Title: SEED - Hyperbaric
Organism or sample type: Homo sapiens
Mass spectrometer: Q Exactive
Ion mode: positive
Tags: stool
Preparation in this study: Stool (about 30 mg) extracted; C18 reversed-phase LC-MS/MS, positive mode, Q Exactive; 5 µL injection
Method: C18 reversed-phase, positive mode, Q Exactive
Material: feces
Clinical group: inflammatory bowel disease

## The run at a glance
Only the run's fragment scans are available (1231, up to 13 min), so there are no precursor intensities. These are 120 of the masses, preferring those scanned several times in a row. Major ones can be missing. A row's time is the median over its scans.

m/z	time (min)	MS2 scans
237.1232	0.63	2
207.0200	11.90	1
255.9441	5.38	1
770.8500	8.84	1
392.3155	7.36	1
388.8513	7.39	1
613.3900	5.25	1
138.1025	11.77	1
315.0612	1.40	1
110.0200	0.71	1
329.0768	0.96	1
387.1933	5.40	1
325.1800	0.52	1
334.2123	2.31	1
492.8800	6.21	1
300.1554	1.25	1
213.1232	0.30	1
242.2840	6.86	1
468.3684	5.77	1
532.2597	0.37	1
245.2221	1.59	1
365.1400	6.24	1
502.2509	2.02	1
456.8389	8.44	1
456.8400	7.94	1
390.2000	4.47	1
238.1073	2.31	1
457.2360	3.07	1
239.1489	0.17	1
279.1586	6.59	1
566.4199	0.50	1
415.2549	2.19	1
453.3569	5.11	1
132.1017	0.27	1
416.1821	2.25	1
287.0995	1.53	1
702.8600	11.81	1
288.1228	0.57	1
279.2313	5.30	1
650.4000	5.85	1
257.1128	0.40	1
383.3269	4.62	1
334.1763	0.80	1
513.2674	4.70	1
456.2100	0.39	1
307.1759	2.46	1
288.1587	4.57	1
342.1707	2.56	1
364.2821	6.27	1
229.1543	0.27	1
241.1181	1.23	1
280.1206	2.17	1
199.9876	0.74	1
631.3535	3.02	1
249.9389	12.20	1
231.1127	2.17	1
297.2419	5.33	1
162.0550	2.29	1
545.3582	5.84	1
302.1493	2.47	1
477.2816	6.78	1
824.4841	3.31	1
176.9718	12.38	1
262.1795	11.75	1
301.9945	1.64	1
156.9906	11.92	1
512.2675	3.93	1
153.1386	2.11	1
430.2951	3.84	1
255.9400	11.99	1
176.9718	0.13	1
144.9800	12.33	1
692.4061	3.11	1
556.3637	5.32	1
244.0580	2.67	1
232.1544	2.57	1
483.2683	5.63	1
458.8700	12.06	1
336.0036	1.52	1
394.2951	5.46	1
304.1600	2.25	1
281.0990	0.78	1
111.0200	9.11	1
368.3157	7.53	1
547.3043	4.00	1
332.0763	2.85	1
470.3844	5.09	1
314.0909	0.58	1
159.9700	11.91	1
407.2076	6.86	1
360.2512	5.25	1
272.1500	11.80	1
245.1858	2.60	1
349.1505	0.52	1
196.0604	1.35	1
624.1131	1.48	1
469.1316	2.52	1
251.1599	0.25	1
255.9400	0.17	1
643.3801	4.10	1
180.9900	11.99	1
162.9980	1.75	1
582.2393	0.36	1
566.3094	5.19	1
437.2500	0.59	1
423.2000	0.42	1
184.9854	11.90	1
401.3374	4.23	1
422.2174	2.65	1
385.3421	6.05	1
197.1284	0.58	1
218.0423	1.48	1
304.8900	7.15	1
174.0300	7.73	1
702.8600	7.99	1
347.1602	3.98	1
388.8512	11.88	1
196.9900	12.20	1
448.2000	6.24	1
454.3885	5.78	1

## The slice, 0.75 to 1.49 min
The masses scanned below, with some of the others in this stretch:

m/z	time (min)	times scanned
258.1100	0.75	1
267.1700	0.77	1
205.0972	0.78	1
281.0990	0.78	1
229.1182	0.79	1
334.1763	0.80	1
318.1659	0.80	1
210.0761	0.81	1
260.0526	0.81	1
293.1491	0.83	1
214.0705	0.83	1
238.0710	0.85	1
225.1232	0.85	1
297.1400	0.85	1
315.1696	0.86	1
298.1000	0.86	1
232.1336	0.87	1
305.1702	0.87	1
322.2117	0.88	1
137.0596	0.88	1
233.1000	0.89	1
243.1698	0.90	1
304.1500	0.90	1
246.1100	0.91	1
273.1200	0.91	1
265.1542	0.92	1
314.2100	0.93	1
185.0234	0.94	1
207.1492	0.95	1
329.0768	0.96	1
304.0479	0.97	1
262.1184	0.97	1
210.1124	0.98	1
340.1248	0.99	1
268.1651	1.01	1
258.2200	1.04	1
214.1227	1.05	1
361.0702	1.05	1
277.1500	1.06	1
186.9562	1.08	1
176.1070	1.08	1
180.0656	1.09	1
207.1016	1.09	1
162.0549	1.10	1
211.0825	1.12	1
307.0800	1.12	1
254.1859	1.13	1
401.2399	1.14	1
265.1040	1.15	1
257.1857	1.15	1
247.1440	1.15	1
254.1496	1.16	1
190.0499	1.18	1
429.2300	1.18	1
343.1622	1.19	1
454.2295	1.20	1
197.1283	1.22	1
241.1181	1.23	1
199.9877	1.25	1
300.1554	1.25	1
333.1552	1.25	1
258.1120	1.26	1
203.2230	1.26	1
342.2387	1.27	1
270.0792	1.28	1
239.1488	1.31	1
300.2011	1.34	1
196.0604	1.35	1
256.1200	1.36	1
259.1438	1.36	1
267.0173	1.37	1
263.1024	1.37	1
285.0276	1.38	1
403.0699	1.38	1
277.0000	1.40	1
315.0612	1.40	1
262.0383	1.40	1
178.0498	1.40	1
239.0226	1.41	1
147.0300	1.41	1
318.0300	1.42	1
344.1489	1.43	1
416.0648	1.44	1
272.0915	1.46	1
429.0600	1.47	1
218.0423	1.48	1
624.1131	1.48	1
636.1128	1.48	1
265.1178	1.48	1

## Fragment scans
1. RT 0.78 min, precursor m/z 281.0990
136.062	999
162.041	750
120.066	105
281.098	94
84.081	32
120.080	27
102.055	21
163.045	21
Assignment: Tentatively 3-hydroxy-2-(7H-purin-6-ylcarbamoylamino)butanoic acid, CC(O)C(NC(=O)Nc1ncnc2nc[nH]c12)C(=O)O (C10H12N6O4, [M+H]+).
Ranked candidates for C10H12N6O4 [M+H]+: 0.66 3-hydroxy-2-(7H-purin-6-ylcarbamoylamino)butanoic acid, CC(O)C(NC(=O)Nc1ncnc2nc[nH]c12)C(=O)O | 0.34 other
Fragment ions: 120.066 C4H10NO3+ (C6H3N5O lost) | 136.062 C5H6N5+ (C5H7NO4 lost) | 162.041 C6H4N5O+ (C4H9NO3 lost) | 281.098 precursor

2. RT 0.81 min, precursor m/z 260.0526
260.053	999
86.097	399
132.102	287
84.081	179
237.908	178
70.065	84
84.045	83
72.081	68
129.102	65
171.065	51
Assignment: The ion is C11H11NNaO5+. This ion alone may not settle the call.

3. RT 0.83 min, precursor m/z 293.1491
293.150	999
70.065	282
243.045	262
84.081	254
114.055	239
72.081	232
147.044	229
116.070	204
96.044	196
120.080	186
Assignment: Fragments with one fitting formula: 120.080 C8H10N+, 116.070 C5H10NO2+, 114.055 C5H8NO2+, 96.044 C5H6NO+, 84.081 C5H10N+, 72.081 C4H10N+, 70.065 C4H8N+. Often a marker: 120.080 (phenylalanine immonium), 84.081 (lysine or pipecolate immonium), 70.065 (proline immonium); isomers are possible.

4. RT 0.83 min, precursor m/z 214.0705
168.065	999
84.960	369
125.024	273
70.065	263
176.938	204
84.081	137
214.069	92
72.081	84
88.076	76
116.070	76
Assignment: Tentative composition C9H12NO5+. Likely class: Carboxylic acids and derivatives.
Ranked candidates for C9H11NO5 [M+H]+: 0.22 6-Hydroxydopa, NC(Cc1cc(O)c(O)cc1O)C(=O)O | 0.78 other
Fragment ions: 70.065 C4H8N+ (C5H4O5 lost) | 84.081 C5H10N+ (C4H2O5 lost) | 116.070 C5H10NO2+ (C4H2O3 lost) | 125.024 C6H5O3+ (C3H7NO2 lost) | 168.065 C8H10NO3+ (CH2O2 lost) | 214.069 precursor

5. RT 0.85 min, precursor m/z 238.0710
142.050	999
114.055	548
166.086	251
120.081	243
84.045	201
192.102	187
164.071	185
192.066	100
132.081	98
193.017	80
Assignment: Tentatively O=C(CN1C(=O)CCC1C(=O)O)c1ccco1 (C11H11NO5, [M+H]+). Likely class: Carboxylic acids and derivatives.
Ranked candidates for C11H11NO5 [M+H]+: 0.69 O=C(CN1C(=O)CCC1C(=O)O)c1ccco1 | 0.31 other
Fragment ions: 84.045 C4H6NO+ (C7H6O4 lost) | 114.055 C5H8NO2+ (C6H4O3 lost) | 120.081 C8H10N+ (C3H2O5 lost) | 132.081 C9H10N+ (C2H2O5 lost) | 142.050 C6H8NO3+ (C5H4O2 lost) | 164.071 C9H10NO2+ (C2H2O3 lost) | 166.086 C9H12NO2+ (C2O3 lost) | 192.066 C10H10NO3+ (CH2O2 lost)

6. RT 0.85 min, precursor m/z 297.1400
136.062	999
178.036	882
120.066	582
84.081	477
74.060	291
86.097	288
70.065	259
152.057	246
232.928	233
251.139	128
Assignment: Fragments with one fitting formula: 136.062 C5H6N5+, 120.066 C4H10NO3+, 86.097 C5H12N+, 84.081 C5H10N+, 74.060 C3H8NO+, 70.065 C4H8N+. Often a marker: 136.062 (protonated adenine), 86.097 (leucine or isoleucine immonium), 84.081 (lysine or pipecolate immonium); isomers are possible.

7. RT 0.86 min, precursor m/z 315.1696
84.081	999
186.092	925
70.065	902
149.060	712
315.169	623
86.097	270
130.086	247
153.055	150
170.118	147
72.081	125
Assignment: Tentative formulas, best first: C18H23N2O3+, score 0.60. Top candidate: [M+H]+ of C18H22N2O3. If C18H23N2O3+: fragments: 186.092 C12H12NO+, 170.118 C9H16NO2+, 153.055 C8H9O3+, 149.060 C9H9O2+, 130.086 C6H12NO2+, 86.097 C5H12N+, 84.081 C5H10N+, 72.081 C4H10N+, 70.065 C4H8N+.

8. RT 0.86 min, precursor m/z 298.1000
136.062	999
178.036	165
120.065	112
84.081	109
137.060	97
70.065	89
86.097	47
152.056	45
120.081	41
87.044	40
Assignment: Fragments with one fitting formula: 120.065 C4H10NO3+, 84.081 C5H10N+, 70.065 C4H8N+.

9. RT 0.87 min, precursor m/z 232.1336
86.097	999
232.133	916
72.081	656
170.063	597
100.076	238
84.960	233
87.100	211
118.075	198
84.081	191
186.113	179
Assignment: Tentative composition C14H18NO2+.
Fragment ions: 72.081 C4H10N+ (C10H8O2 lost) | 84.081 C5H10N+ (C9H8O2 lost) | 86.097 C5H12N+ (C9H6O2 lost) | 100.076 C5H10NO+ (C9H8O lost) | 232.133 precursor

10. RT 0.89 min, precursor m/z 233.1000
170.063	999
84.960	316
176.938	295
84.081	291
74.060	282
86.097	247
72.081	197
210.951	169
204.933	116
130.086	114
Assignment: Fragments with one fitting formula: 130.086 C6H12NO2+, 86.097 C5H12N+, 84.081 C5H10N+, 74.060 C3H8NO+, 72.081 C4H10N+. Often a marker: 86.097 (leucine or isoleucine immonium), 84.081 (lysine or pipecolate immonium); isomers are possible.

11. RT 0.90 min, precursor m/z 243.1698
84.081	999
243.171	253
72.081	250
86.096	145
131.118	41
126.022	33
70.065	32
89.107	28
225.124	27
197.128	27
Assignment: Likely formula C12H22N2O3 ([M+H]+, ion C12H23N2O3+).
Fragment ions: 72.081 C4H10N+ (C8H13NO3 lost) | 84.081 C5H10N+ (C7H13NO3 lost) | 86.096 C5H12N+ (C7H11NO3 lost) | 131.118 C6H15N2O+ (C6H8O2 lost) | 243.171 precursor

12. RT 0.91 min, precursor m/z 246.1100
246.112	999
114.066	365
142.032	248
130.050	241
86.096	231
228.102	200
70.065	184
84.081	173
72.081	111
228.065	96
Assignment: Fragments with one fitting formula: 130.050 C5H8NO3+, 114.066 C4H8N3O+, 86.096 C5H12N+, 84.081 C5H10N+, 72.081 C4H10N+, 70.065 C4H8N+. Often a marker: 86.096 (leucine or isoleucine immonium), 84.081 (lysine or pipecolate immonium), 70.065 (proline immonium); isomers are possible.

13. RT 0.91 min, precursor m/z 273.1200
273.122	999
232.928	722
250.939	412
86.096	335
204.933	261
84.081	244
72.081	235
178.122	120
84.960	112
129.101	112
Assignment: Fragments with one fitting formula: 86.096 C5H12N+, 84.081 C5H10N+, 72.081 C4H10N+. Often a marker: 86.096 (leucine or isoleucine immonium), 84.081 (lysine or pipecolate immonium); isomers are possible.

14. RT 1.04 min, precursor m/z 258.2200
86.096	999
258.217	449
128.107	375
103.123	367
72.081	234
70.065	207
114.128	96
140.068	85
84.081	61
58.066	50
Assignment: Fragments with one fitting formula: 114.128 C7H16N+, 86.096 C5H12N+, 84.081 C5H10N+, 72.081 C4H10N+, 70.065 C4H8N+, 58.066 C3H8N+. Often a marker: 86.096 (leucine or isoleucine immonium), 70.065 (proline immonium); isomers are possible.

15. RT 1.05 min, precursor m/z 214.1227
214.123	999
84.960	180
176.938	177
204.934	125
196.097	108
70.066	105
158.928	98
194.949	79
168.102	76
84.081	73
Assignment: Fragments with one fitting formula: 70.066 C4H8N+. Often a marker: 70.066 (proline immonium); isomers are possible.

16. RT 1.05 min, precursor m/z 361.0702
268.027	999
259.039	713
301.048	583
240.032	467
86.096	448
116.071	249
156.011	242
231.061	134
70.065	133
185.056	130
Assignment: Likely formula C13H16N2O8S ([M+H]+, ion C13H17N2O8S+).
Fragment ions: 70.065 C4H8N+ | 86.096 C5H12N+ | 116.071 C5H10NO2+ | 156.011 C6H6NO2S+ | 185.056 C7H9N2O4+ (C6H8O4S lost) | 231.061 C8H11N2O6+ (C5H6O2S lost) | 240.032 C10H10NO4S+ (C3H7NO4 lost) | 259.039 C9H11N2O5S+ (C4H6O3 lost) | 268.027 C11H10NO5S+ (C2H7NO3 lost) | 301.048 C11H13N2O6S+ (C2H4O2 lost)

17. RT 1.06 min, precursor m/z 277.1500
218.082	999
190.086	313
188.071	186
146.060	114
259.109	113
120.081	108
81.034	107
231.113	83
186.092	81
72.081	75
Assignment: Fragments with one fitting formula: 120.081 C8H10N+, 72.081 C4H10N+.

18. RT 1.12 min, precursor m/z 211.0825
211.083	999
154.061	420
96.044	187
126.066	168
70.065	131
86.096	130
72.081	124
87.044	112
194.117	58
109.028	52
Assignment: Likely 1,3,7-trimethyluric acid, Cn1c(=O)c2c(nc(O)n2C)n(C)c1=O (C8H10N4O3, [M+H]+). Likely class: Imidazopyrimidines.
Ranked candidates for C8H10N4O3 [M+H]+: 0.82 1,3,7-trimethyluric acid, Cn1c(=O)c2c(nc(O)n2C)n(C)c1=O | 0.06 1,3,9-trimethyluric acid, Cn1c(=O)c2[nH]c(=O)n(C)c2n(C)c1=O | 0.12 other
Fragment ions: 70.065 C4H8N+ (C4H3N3O3 lost) | 87.044 C4H7O2+ (C4H4N4O lost) | 96.044 C5H6NO+ (C3H5N3O2 lost) | 109.028 C6H5O2+ (C2H6N4O lost) | 126.066 C5H8N3O+ (C3H3NO2 lost) | 154.061 C6H8N3O2+ (C2H3NO lost) | 211.083 precursor

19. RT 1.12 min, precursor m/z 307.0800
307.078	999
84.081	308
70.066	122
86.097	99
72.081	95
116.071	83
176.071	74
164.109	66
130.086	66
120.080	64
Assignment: Fragments with one fitting formula: 120.080 C8H10N+, 116.071 C5H10NO2+, 86.097 C5H12N+, 84.081 C5H10N+, 72.081 C4H10N+, 70.066 C4H8N+. Often a marker: 120.080 (phenylalanine immonium), 86.097 (leucine or isoleucine immonium), 84.081 (lysine or pipecolate immonium); isomers are possible. Tentative formulas, best first: C9H16N4O6P+, score 0.17.

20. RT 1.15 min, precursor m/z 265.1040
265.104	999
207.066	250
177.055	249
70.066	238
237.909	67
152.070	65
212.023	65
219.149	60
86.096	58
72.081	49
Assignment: Fragments with one fitting formula: 86.096 C5H12N+, 72.081 C4H10N+, 70.066 C4H8N+. Often a marker: 86.096 (leucine or isoleucine immonium), 70.066 (proline immonium); isomers are possible.

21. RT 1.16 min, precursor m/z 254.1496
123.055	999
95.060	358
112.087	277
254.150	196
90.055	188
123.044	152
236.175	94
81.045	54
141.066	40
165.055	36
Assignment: [M+H]+ of C12H19N3O3; probably 2-(hexanoylamino)-3-(1H-imidazol-5-yl)propanoic acid, CCCCCC(=O)NC(Cc1cnc[nH]1)C(=O)O or a near isomer. This scan alone may not settle the call.
Ranked candidates for C12H19N3O3 [M+H]+: 0.27 2-(hexanoylamino)-3-(1H-imidazol-5-yl)propanoic acid, CCCCCC(=O)NC(Cc1cnc[nH]1)C(=O)O | 0.03 His-C6:0, CCCCCC(=O)NC(Cc1ncc[nH]1)C(=O)O | 0.70 other
Fragment ions: 81.045 C4H5N2+ (C8H15NO3 lost) | 90.055 C3H8NO2+ (C9H12N2O lost) | 95.060 C5H7N2+ (C7H13NO3 lost) | 112.087 C5H10N3+ (C7H10O3 lost) | 123.044 C7H7O2+ (C5H13N3O lost) | 123.055 C6H7N2O+ (C6H13NO2 lost) | 141.066 C6H9N2O2+ (C6H11NO lost) | 254.150 precursor

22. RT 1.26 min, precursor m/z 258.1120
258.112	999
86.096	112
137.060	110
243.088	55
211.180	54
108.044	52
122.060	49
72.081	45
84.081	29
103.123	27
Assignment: Tentative composition C15H16NO3+.
Ranked candidates for C15H15NO3 [M+H]+: 0.39 N-[(4-hydroxy-3-methoxyphenyl)methyl]benzamide, COc1cc(CNC(=O)c2ccccc2)ccc1O | 0.61 other
Fragment ions: 72.081 C4H10N+ (C11H6O3 lost) | 84.081 C5H10N+ (C10H6O3 lost) | 108.044 C6H6NO+ (C9H10O2 lost) | 122.060 C7H8NO+ (C8H8O2 lost) | 137.060 C8H9O2+ (C7H7NO lost) | 243.088 C14H13NO3+• | 258.112 precursor

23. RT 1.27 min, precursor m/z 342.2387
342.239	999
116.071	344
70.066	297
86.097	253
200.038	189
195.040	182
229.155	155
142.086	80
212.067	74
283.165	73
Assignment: The ion is C17H32N3O4+.
Ranked candidates for C17H31N3O4 [M+H]+: 0.06 Ile-Ile-Pro, CCC(C)C(N)C(=O)NC(C(=O)N1CCCC1C(=O)O)C(C)CC | 0.05 Ile-Leu-Pro, CCC(C)C(N)C(=O)NC(CC(C)C)C(=O)N1CCCC1C(=O)O | 0.05 diprotin A, CCC(C)C(N)C(=O)N1CCCC1C(=O)NC(C(=O)O)C(C)CC | 0.03 Leu-Leu-Pro, CC(C)CC(N)C(=O)NC(CC(C)C)C(=O)N1CCCC1C(=O)O | 0.81 other
Fragment ions: 70.066 C4H8N+ | 86.097 C5H12N+ | 116.071 C5H10NO2+ | 142.086 C7H12NO2+ | 229.155 C11H21N2O3+ (C6H11NO lost) | 283.165 C14H23N2O4+ (C3H9N lost) | 342.239 precursor

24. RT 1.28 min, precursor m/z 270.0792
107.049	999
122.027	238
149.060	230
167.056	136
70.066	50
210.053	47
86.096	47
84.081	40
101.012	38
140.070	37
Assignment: Likely formula C12H15NO4S ([M+H]+, ion C12H16NO4S+). Likely class: Carboxylic acids and derivatives.
Ranked candidates for C12H15NO4S [M+H]+: 0.21 NC(CSC(CC(=O)O)c1ccccc1)C(=O)O (in silico) | 0.79 other
Fragment ions: 70.066 C4H8N+ | 84.081 C5H10N+ (C7H6O4S lost) | 86.096 C5H12N+ (C7H4O4S lost) | 107.049 C7H7O+ (C5H9NO3S lost) | 122.027 C3H8NO2S+ (C9H8O2 lost) | 149.060 C9H9O2+ (C3H7NO2S lost)

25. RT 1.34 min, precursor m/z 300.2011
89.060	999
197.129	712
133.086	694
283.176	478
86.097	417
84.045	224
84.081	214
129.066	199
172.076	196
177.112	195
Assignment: The ion is C12H30NO7+.
Fragment ions: 89.060 C4H9O2+ | 133.086 C6H13O3+ | 283.176 C12H27O7+ (NH3 lost)

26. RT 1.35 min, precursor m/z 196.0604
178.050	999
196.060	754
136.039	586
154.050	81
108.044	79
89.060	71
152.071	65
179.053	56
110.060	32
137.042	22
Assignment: Likely formula C9H9NO4 ([M+H]+, ion C9H10NO4+).
Fragment ions: 108.044 C6H6NO+ (C3H4O3 lost) | 136.039 C7H6NO2+ (C2H4O2 lost) | 152.071 C8H10NO2+ (CO2 lost) | 154.050 C7H8NO3+ (C2H2O lost) | 178.050 C9H8NO3+ (H2O lost) | 196.060 precursor

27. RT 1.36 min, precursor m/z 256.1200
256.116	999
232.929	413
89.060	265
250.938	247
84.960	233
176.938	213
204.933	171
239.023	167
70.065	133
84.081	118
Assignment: Fragments with one fitting formula: 89.060 C4H9O2+, 84.081 C5H10N+, 70.065 C4H8N+. Often a marker: 89.060 (polyethylene glycol unit), 84.081 (lysine or pipecolate immonium), 70.065 (proline immonium); isomers are possible.

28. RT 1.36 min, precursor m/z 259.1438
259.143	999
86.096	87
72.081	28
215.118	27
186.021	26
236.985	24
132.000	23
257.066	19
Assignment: Tentative composition C15H19N2O2+.
Fragment ions: 72.081 C4H10N+ (C11H9NO2 lost) | 86.096 C5H12N+ (C10H7NO2 lost) | 215.118 C13H15N2O+ (C2H4O lost) | 259.143 precursor

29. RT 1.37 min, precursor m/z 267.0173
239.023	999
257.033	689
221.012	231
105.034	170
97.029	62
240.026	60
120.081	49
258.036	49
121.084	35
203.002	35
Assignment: Mass differences fit CO to 239.023, CH2O2 to 221.012. Fragments with one fitting formula: 97.029 C5H5O2+.

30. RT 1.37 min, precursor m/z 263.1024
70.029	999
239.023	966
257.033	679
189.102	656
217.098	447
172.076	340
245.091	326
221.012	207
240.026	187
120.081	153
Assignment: Likely formula C13H14N2O4 ([M+H]+, ion C13H15N2O4+). Likely class: Carboxylic acids and derivatives.
Ranked candidates for C13H14N2O4 [M+H]+: 0.23 O=C(O)CC1NC(=O)C(Cc2ccccc2)NC1=O | 0.04 2-(3-amino-2,5-dioxopyrrolidin-1-yl)-3-phenylpropanoic acid, NC1CC(=O)N(C(Cc2ccccc2)C(=O)O)C1=O | 0.04 6-amino-3-benzyl-1,4-oxazocane-2,5,8-trione, NC1CC(=O)OC(=O)C(Cc2ccccc2)NC1=O | 0.04 5-benzyl-1-methyl-3,6-dioxopiperazine-2-carboxylic acid, CN1C(=O)C(Cc2ccccc2)NC(=O)C1C(=O)O | 0.65 other
Fragment ions: 70.029 C3H4NO+ (C10H11NO3 lost) | 120.081 C8H10N+ (C5H5NO4 lost) | 172.076 C11H10NO+ (C2H5NO3 lost) | 189.102 C11H13N2O+ (C2H2O3 lost) | 217.098 C12H13N2O2+ (CH2O2 lost) | 245.091 C13H13N2O3+ (H2O lost)

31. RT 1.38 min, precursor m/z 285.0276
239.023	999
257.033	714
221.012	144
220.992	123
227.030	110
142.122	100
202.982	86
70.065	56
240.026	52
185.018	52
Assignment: Mass differences fit CO to 257.033, CH2O2 to 239.023, CH2O2 + H2O to 221.012. Fragments with one fitting formula: 70.065 C4H8N+. Tentative formulas, best first: C8H13O9S+, score 0.26.

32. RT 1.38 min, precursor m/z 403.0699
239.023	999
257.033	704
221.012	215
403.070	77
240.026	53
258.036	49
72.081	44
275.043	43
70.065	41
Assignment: Tentative formulas, best first: C17H15N4O6S+, score 0.28.

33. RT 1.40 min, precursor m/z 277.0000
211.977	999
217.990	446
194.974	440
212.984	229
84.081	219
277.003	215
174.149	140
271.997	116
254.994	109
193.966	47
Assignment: Reads as inorganic or metal-containing ion.

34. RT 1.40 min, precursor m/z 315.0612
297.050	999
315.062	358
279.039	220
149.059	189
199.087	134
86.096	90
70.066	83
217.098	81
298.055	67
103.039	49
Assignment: Likely formula C15H10N2O6 ([M+H]+, ion C15H11N2O6+).
Fragment ions: 199.087 C12H11N2O+ (C3O5 lost) | 297.050 C15H9N2O5+ (H2O lost) | 315.062 precursor

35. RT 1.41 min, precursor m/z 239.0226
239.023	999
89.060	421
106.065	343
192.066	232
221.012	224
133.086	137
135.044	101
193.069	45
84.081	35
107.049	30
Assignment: Mass differences fit H2O to 221.012. Fragments with one fitting formula: 107.049 C7H7O+, 106.065 C7H8N+, 89.060 C4H9O2+. Often a marker: 89.060 (polyethylene glycol unit); isomers are possible.

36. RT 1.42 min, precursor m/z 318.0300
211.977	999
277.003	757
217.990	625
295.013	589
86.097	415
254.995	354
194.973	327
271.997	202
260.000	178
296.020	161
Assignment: Fragments with one fitting formula: 86.097 C5H12N+. Often a marker: 86.097 (leucine or isoleucine immonium); isomers are possible.

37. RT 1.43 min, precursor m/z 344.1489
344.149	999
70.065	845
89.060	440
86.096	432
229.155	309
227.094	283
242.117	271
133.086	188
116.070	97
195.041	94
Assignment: Tentative composition C19H22NO5+.
Fragment ions: 70.065 C4H8N+ | 86.096 C5H12N+ | 116.070 C5H10NO2+ | 227.094 C14H13NO2+• | 242.117 C15H16NO2+ (C4H6O3 lost) | 344.149 precursor

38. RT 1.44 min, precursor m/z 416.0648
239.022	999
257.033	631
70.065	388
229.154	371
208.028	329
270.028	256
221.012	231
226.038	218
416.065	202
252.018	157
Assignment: Fragments with one fitting formula: 70.065 C4H8N+. Often a marker: 70.065 (proline immonium); isomers are possible.

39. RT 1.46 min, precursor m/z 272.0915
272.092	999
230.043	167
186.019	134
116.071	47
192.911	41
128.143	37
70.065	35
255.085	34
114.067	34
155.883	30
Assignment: Fragments with one fitting formula: 116.071 C5H10NO2+, 70.065 C4H8N+. Often a marker: 70.065 (proline immonium); isomers are possible.

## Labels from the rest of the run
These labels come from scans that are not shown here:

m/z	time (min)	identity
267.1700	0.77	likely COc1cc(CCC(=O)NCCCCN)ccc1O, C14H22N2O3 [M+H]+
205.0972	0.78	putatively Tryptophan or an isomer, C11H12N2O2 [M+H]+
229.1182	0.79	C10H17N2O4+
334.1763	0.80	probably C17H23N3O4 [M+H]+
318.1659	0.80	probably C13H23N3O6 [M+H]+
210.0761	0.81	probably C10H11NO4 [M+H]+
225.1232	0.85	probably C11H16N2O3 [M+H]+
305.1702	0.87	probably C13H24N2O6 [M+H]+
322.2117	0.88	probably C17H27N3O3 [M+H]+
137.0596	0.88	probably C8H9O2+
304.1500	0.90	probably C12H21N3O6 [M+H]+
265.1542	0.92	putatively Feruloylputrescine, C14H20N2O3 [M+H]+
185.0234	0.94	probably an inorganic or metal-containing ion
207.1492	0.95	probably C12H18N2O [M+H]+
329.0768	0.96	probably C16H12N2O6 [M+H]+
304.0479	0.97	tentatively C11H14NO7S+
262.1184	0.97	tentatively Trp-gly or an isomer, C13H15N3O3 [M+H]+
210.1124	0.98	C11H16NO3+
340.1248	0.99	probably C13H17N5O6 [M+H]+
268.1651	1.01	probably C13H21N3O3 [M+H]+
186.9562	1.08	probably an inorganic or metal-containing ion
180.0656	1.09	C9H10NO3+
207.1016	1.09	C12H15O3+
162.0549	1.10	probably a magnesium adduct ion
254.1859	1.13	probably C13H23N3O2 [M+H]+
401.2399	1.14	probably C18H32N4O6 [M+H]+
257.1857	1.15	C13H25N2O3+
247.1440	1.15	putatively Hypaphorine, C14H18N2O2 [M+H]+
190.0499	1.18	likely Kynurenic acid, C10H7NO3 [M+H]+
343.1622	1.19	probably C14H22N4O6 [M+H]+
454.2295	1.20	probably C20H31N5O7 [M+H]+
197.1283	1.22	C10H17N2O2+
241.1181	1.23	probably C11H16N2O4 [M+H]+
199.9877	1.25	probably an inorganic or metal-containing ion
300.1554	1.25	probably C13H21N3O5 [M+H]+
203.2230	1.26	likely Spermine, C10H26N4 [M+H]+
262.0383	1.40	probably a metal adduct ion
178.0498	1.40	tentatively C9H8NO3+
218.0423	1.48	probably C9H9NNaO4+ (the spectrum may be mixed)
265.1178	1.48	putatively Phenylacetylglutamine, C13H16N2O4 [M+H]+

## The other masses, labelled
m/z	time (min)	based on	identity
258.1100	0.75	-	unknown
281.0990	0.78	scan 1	tentatively 3-hydroxy-2-(7H-purin-6-ylcarbamoylamino)butanoic acid, C10H12N6O4 [M+H]+
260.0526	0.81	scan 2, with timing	probably [M+Na]+ of the molecule that gives 238.0710 (tentatively O=C(CN1C(=O)CCC1C(=O)O)c1ccco1)
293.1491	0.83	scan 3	unknown
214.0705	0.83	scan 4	tentatively C9H12NO5+
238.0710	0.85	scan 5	tentatively O=C(CN1C(=O)CCC1C(=O)O)c1ccco1, C11H11NO5 [M+H]+
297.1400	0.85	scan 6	unknown
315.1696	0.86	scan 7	unknown
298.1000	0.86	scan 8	unknown
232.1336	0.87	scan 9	tentatively C14H18NO2+
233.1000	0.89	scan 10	unknown
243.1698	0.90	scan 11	probably C12H22N2O3 [M+H]+
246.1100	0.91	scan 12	unknown
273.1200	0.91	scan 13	unknown
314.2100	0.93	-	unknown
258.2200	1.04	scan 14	unknown
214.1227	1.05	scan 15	unknown
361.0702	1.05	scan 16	probably C13H16N2O8S [M+H]+
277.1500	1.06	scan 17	unknown
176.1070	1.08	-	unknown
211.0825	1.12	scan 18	likely 1,3,7-trimethyluric acid, C8H10N4O3 [M+H]+
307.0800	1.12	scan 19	unknown
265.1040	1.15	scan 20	unknown
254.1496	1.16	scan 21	likely 2-(hexanoylamino)-3-(1H-imidazol-5-yl)propanoic acid or an isomer, C12H19N3O3 [M+H]+
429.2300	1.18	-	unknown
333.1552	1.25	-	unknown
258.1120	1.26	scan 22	tentatively C15H16NO3+
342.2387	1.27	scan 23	C17H32N3O4+
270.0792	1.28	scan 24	probably C12H15NO4S [M+H]+
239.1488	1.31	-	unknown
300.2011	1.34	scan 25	C12H30NO7+
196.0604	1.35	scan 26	probably C9H9NO4 [M+H]+
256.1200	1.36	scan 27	unknown
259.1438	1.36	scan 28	tentatively C15H19N2O2+
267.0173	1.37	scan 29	unknown
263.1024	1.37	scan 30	probably C13H14N2O4 [M+H]+
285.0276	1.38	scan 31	unknown
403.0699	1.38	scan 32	unknown
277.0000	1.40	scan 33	probably an inorganic or metal-containing ion
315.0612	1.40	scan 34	probably C15H10N2O6 [M+H]+
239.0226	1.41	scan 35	unknown
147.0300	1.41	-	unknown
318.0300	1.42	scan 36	unknown
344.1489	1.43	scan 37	tentatively C19H22NO5+
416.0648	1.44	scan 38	unknown
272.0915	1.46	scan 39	unknown
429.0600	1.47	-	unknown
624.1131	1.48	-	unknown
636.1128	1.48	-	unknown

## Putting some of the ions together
- At 0.85 min, 2 masses probably come from one molecule, tentatively O=C(CN1C(=O)CCC1C(=O)O)c1ccco1 (C11H11NO5): 238.0710 [M+H]+ and 260.0526 [M+Na]+.